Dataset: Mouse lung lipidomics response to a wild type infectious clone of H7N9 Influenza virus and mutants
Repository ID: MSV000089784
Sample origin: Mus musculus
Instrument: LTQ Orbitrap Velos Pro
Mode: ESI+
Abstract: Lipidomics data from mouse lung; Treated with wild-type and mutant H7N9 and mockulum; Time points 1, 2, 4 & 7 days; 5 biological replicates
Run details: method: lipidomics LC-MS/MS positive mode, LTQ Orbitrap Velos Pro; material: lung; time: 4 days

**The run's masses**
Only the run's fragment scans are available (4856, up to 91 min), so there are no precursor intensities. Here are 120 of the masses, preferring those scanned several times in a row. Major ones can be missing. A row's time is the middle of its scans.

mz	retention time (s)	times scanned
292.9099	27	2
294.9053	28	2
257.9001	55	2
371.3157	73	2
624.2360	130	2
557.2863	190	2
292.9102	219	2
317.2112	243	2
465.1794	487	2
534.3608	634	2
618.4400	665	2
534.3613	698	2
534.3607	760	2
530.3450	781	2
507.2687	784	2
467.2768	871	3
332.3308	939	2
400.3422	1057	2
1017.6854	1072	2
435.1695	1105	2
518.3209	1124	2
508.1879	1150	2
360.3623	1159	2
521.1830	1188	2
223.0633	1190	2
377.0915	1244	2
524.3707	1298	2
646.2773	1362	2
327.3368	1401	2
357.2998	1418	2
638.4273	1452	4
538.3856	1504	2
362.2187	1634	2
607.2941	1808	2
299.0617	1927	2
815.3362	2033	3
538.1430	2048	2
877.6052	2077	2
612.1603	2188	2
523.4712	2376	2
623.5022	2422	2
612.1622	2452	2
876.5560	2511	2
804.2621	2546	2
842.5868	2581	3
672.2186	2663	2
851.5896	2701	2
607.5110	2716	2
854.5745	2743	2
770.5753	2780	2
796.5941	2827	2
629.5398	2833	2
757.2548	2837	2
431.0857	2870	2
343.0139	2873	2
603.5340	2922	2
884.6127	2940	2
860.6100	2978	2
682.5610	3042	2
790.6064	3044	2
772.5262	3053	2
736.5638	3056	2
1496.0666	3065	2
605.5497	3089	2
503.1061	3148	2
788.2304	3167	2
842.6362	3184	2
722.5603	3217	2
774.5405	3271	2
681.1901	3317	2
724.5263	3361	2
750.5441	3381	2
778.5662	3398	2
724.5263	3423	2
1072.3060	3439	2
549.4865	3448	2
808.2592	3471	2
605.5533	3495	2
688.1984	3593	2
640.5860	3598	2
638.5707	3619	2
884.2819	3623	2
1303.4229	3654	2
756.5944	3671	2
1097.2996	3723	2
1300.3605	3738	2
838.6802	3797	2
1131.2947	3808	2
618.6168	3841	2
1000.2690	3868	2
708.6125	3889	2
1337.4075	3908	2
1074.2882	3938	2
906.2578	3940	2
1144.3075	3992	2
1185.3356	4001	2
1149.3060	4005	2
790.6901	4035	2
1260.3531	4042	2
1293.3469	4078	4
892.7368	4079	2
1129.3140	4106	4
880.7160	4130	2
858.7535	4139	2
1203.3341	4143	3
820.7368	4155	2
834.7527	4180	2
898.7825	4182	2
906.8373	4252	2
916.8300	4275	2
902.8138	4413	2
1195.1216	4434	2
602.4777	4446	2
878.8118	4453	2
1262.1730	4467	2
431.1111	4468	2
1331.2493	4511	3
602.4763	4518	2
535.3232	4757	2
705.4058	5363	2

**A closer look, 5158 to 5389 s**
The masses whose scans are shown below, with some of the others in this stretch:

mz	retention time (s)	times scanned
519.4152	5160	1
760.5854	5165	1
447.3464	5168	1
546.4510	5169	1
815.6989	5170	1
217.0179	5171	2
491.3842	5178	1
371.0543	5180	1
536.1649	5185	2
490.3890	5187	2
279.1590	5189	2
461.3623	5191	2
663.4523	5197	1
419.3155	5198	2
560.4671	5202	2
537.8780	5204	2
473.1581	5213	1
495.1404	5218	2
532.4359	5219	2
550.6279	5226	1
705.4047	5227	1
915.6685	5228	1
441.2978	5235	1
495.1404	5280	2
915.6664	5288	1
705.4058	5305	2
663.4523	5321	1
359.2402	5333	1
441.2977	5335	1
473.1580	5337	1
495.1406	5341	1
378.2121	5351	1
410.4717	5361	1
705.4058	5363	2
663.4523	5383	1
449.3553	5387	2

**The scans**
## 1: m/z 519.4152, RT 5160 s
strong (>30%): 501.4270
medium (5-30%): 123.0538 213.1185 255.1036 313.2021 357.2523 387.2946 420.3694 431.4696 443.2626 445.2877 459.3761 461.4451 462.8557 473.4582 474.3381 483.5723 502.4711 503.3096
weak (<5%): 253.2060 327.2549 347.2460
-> Ion formula probably C31H55N2O4+. This scan alone may not settle the call. Much of the strong signal is not assigned to this ion.

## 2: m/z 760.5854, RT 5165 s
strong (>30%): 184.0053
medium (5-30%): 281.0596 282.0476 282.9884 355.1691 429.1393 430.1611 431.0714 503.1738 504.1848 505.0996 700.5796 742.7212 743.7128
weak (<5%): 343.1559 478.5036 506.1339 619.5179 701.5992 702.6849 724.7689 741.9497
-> The ion is C42H83NO8P+. This scan alone may not settle the call. Much of the strong signal is not assigned to this ion.

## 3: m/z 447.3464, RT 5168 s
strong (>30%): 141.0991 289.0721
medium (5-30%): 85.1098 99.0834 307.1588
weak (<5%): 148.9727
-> Ion formula probably C28H47O4+. Much of the strong signal is not assigned to this ion.

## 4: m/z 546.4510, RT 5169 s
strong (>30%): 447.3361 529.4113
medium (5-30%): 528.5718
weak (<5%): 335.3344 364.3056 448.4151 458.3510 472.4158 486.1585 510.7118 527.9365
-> Ion formula probably C34H60NO4+.
Peak formulas, by exact mass:
447.3361: C27H45NO4+•

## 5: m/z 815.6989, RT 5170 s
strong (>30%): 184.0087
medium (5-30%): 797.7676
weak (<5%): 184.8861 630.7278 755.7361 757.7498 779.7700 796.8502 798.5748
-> The ion is C47H96N2O6P+. This scan alone may not settle the call.

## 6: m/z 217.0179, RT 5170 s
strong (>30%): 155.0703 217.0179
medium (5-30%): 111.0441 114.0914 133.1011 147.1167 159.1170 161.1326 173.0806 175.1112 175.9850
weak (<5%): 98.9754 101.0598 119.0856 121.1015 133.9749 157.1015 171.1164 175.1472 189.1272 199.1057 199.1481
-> Low-mass fragments fit 111.0441 C6H7O2+.

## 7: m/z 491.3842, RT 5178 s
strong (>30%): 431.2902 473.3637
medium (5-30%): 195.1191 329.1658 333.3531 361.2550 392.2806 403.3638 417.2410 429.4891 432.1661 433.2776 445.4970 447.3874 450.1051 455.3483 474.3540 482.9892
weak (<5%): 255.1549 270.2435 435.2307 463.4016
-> Ion formula probably C29H51N2O4+. This scan alone may not settle the call. Much of the strong signal is not assigned to this ion.

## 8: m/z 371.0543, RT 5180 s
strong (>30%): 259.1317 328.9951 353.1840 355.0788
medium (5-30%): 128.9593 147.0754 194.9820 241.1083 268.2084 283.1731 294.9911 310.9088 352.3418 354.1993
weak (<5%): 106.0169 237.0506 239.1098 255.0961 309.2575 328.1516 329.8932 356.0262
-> Likely metal adduct ion. This scan alone may not settle the call.

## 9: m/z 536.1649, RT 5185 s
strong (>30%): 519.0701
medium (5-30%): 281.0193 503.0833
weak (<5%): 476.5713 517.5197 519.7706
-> Likely siloxane background ion. This scan alone may not settle the call.

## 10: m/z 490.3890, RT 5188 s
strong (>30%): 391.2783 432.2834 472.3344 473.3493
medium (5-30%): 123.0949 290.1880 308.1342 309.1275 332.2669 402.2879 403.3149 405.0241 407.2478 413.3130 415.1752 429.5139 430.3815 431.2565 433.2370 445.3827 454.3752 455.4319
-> Ion formula probably C30H52NO4+.

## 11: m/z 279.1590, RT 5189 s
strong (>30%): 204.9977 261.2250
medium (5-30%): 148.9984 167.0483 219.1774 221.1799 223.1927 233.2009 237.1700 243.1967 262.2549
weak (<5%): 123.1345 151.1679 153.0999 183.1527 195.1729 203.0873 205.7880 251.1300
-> The ion is C16H23O4+. This scan alone may not settle the call. Much of the strong signal is not assigned to this ion.

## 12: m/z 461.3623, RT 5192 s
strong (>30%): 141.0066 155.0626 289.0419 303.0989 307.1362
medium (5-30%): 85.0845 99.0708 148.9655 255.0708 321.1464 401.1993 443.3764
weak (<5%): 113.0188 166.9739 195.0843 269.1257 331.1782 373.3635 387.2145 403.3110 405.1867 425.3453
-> Ion formula probably C29H49O4+. This scan alone may not settle the call. Much of the strong signal is not assigned to this ion.

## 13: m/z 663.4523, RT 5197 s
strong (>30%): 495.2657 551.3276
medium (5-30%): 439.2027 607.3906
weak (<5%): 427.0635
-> [M+H]+ of C42H63O4P, probably Tris(2,4-di-tert-butylphenyl)phosphate, CC(C)(C)c1ccc(OP(=O)(Oc2ccc(C(C)(C)C)cc2C(C)(C)C)Oc2ccc(C(C)(C)C)cc2C(C)(C)C)c(C(C)(C)C)c1. Likely class: Organic phosphoric acids and derivatives.
Chance of each structure for C42H63O4P [M+H]+:
0.80 Tris(2,4-di-tert-butylphenyl)phosphate, CC(C)(C)c1ccc(OP(=O)(Oc2ccc(C(C)(C)C)cc2C(C)(C)C)Oc2ccc(C(C)(C)C)cc2C(C)(C)C)c(C(C)(C)C)c1
0.04 tris(3,5-ditert-butylphenyl) phosphate, CC(C)(C)c1cc(OP(=O)(Oc2cc(C(C)(C)C)cc(C(C)(C)C)c2)Oc2cc(C(C)(C)C)cc(C(C)(C)C)c2)cc(C(C)(C)C)c1
0.16 not listed
Peak formulas, by exact mass:
607.3906: C38H56O4P+ (C4H8 lost)
551.3276: C34H48O4P+
495.2657: C30H40O4P+
439.2027: C26H32O4P+

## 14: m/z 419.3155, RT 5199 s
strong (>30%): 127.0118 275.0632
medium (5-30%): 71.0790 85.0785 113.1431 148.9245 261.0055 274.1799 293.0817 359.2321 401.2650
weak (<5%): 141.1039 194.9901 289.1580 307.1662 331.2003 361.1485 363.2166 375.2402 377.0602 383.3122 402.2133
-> Ion formula probably C26H43O4+. This scan alone may not settle the call. Much of the strong signal is not assigned to this ion.

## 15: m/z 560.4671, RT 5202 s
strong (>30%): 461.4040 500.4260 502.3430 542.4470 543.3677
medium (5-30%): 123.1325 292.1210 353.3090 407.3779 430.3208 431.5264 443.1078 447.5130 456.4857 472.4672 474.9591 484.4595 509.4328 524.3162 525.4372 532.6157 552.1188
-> Ion formula probably C35H62NO4+. This scan alone may not settle the call.

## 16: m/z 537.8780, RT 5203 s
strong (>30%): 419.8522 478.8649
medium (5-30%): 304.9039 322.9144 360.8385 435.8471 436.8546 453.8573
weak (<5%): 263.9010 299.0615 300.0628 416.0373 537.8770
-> Likely inorganic or metal-containing ion.

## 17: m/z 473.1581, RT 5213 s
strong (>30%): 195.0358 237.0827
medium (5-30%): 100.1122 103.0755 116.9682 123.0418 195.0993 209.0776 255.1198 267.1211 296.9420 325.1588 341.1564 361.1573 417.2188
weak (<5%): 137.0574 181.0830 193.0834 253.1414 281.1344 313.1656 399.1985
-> Low-mass fragments fit 103.0755 C5H11O2+, 100.1122 C6H14N+.

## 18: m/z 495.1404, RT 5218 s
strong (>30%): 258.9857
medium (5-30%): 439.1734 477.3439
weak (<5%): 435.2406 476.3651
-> Formula candidates: C25H28KO8+ 0.30.

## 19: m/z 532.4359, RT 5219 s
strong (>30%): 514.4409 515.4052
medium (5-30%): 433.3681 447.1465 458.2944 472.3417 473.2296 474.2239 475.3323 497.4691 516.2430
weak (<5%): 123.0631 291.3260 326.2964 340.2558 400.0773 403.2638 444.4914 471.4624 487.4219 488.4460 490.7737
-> Ion formula probably C33H58NO4+.

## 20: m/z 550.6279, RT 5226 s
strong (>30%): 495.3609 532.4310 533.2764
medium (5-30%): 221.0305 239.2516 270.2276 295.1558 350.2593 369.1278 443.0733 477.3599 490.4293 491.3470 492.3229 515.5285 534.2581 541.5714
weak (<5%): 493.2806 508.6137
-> Ion formula probably C38H80N+.

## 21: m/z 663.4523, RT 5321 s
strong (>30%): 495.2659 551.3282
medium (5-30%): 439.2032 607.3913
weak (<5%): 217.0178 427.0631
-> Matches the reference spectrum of Tris(2,4-di-tert-butylphenyl)phosphate. Formula C42H63O4P, ion [M+H]+, structure CC(C)(C)c1ccc(OP(=O)(Oc2ccc(C(C)(C)C)cc2C(C)(C)C)Oc2ccc(C(C)(C)C)cc2C(C)(C)C)c(C(C)(C)C)c1. Compound class: Organic acids and derivatives / Organic phosphoric acids and derivatives.
Peak formulas, by exact mass:
607.3913: C38H56O4P+ (C4H8 lost)
551.3282: C34H48O4P+
495.2659: C30H40O4P+
439.2032: C26H32O4P+

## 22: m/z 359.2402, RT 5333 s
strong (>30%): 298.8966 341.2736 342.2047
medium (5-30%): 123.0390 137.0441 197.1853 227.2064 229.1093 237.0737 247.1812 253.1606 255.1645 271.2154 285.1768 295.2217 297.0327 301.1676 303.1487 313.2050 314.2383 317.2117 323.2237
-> No confident match or formula.

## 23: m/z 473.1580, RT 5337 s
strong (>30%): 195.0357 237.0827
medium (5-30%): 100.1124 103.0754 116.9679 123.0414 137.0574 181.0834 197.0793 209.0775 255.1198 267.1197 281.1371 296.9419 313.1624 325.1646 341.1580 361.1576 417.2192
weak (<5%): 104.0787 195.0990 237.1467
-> Low-mass fragments fit 103.0754 C5H11O2+, 100.1124 C6H14N+.

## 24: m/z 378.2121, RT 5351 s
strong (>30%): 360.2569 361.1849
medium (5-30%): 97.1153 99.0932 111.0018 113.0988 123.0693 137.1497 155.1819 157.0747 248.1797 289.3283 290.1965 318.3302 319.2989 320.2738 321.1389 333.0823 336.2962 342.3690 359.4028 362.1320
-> Mass differences fit NH3 to 361.1849.

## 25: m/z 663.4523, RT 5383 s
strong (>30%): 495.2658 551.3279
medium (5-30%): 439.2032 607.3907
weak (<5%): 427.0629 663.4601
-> [M+H]+, C42H63O4P, CC(C)(C)c1ccc(OP(=O)(Oc2ccc(C(C)(C)C)cc2C(C)(C)C)Oc2ccc(C(C)(C)C)cc2C(C)(C)C)c(C(C)(C)C)c1, Tris(2,4-di-tert-butylphenyl)phosphate [level 2]. Belongs to Organic phosphoric acids and derivatives.
Peak formulas, by exact mass:
663.4601: C42H64O4P+ precursor
607.3907: C38H56O4P+ (C4H8 lost)
551.3279: C34H48O4P+
495.2658: C30H40O4P+
439.2032: C26H32O4P+

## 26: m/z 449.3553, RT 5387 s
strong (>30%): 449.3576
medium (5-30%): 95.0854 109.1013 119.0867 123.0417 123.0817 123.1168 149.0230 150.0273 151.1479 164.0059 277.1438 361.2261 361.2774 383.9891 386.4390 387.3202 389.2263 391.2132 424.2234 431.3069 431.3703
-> Low-mass fragments fit 151.1479 C11H19+, 123.1168 C9H15+, 109.1013 C8H13+, 95.0854 C7H11+.

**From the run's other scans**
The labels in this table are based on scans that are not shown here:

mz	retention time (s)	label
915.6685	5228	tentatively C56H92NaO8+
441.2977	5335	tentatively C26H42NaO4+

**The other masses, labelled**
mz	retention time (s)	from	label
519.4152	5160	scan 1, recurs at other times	tentatively C31H55N2O4+ (the spectrum may be mixed) (perhaps background, or a peak's tail)
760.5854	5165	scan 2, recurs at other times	probably C42H83NO8P+ (the spectrum may be mixed) (perhaps background, or a peak's tail)
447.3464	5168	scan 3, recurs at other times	tentatively C28H47O4+ (the spectrum may be mixed) (perhaps background, or a peak's tail)
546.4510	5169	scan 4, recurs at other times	tentatively C34H60NO4+ (perhaps background, or a peak's tail)
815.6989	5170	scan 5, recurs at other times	probably C47H96N2O6P+ (perhaps background, or a peak's tail)
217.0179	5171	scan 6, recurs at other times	unknown (perhaps background, or a peak's tail)
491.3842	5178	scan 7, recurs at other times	tentatively C29H51N2O4+ (the spectrum may be mixed) (perhaps background, or a peak's tail)
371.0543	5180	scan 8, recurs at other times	probably a metal adduct ion (perhaps background, or a peak's tail)
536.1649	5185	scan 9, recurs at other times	probably a siloxane background ion (perhaps background, or a peak's tail)
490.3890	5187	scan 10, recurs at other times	tentatively C30H52NO4+ (perhaps background, or a peak's tail)
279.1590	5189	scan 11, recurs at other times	probably C16H23O4+ (the spectrum may be mixed) (perhaps background, or a peak's tail)
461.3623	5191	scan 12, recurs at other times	tentatively C29H49O4+ (the spectrum may be mixed) (perhaps background, or a peak's tail)
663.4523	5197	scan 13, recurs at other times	likely Tris(2,4-di-tert-butylphenyl)phosphate, C42H63O4P [M+H]+, usually a lab contaminant (perhaps background, or a peak's tail)
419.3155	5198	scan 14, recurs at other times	tentatively C26H43O4+ (the spectrum may be mixed) (perhaps background, or a peak's tail)
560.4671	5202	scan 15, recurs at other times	tentatively C35H62NO4+ (perhaps background, or a peak's tail)
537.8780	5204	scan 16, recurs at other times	probably an inorganic or metal-containing ion (perhaps background, or a peak's tail)
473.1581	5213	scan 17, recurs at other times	unknown (perhaps background, or a peak's tail)
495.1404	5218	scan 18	unknown
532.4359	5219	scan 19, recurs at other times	tentatively C33H58NO4+ (perhaps background, or a peak's tail)
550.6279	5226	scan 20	tentatively C38H80N+
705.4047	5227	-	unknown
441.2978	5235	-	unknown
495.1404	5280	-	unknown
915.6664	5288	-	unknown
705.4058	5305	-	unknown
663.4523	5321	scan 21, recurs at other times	putatively Tris(2,4-di-tert-butylphenyl)phosphate, C42H63O4P [M+H]+, usually a lab contaminant (perhaps background, or a peak's tail)
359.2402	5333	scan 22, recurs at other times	unknown (perhaps background, or a peak's tail)
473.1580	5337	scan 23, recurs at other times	unknown (perhaps background, or a peak's tail)
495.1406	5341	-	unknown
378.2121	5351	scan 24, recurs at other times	unknown (perhaps background, or a peak's tail)
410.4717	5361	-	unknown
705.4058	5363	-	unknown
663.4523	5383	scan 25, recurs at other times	putatively Tris(2,4-di-tert-butylphenyl)phosphate, C42H63O4P [M+H]+, usually a lab contaminant (perhaps background, or a peak's tail)
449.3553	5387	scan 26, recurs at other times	unknown (perhaps background, or a peak's tail)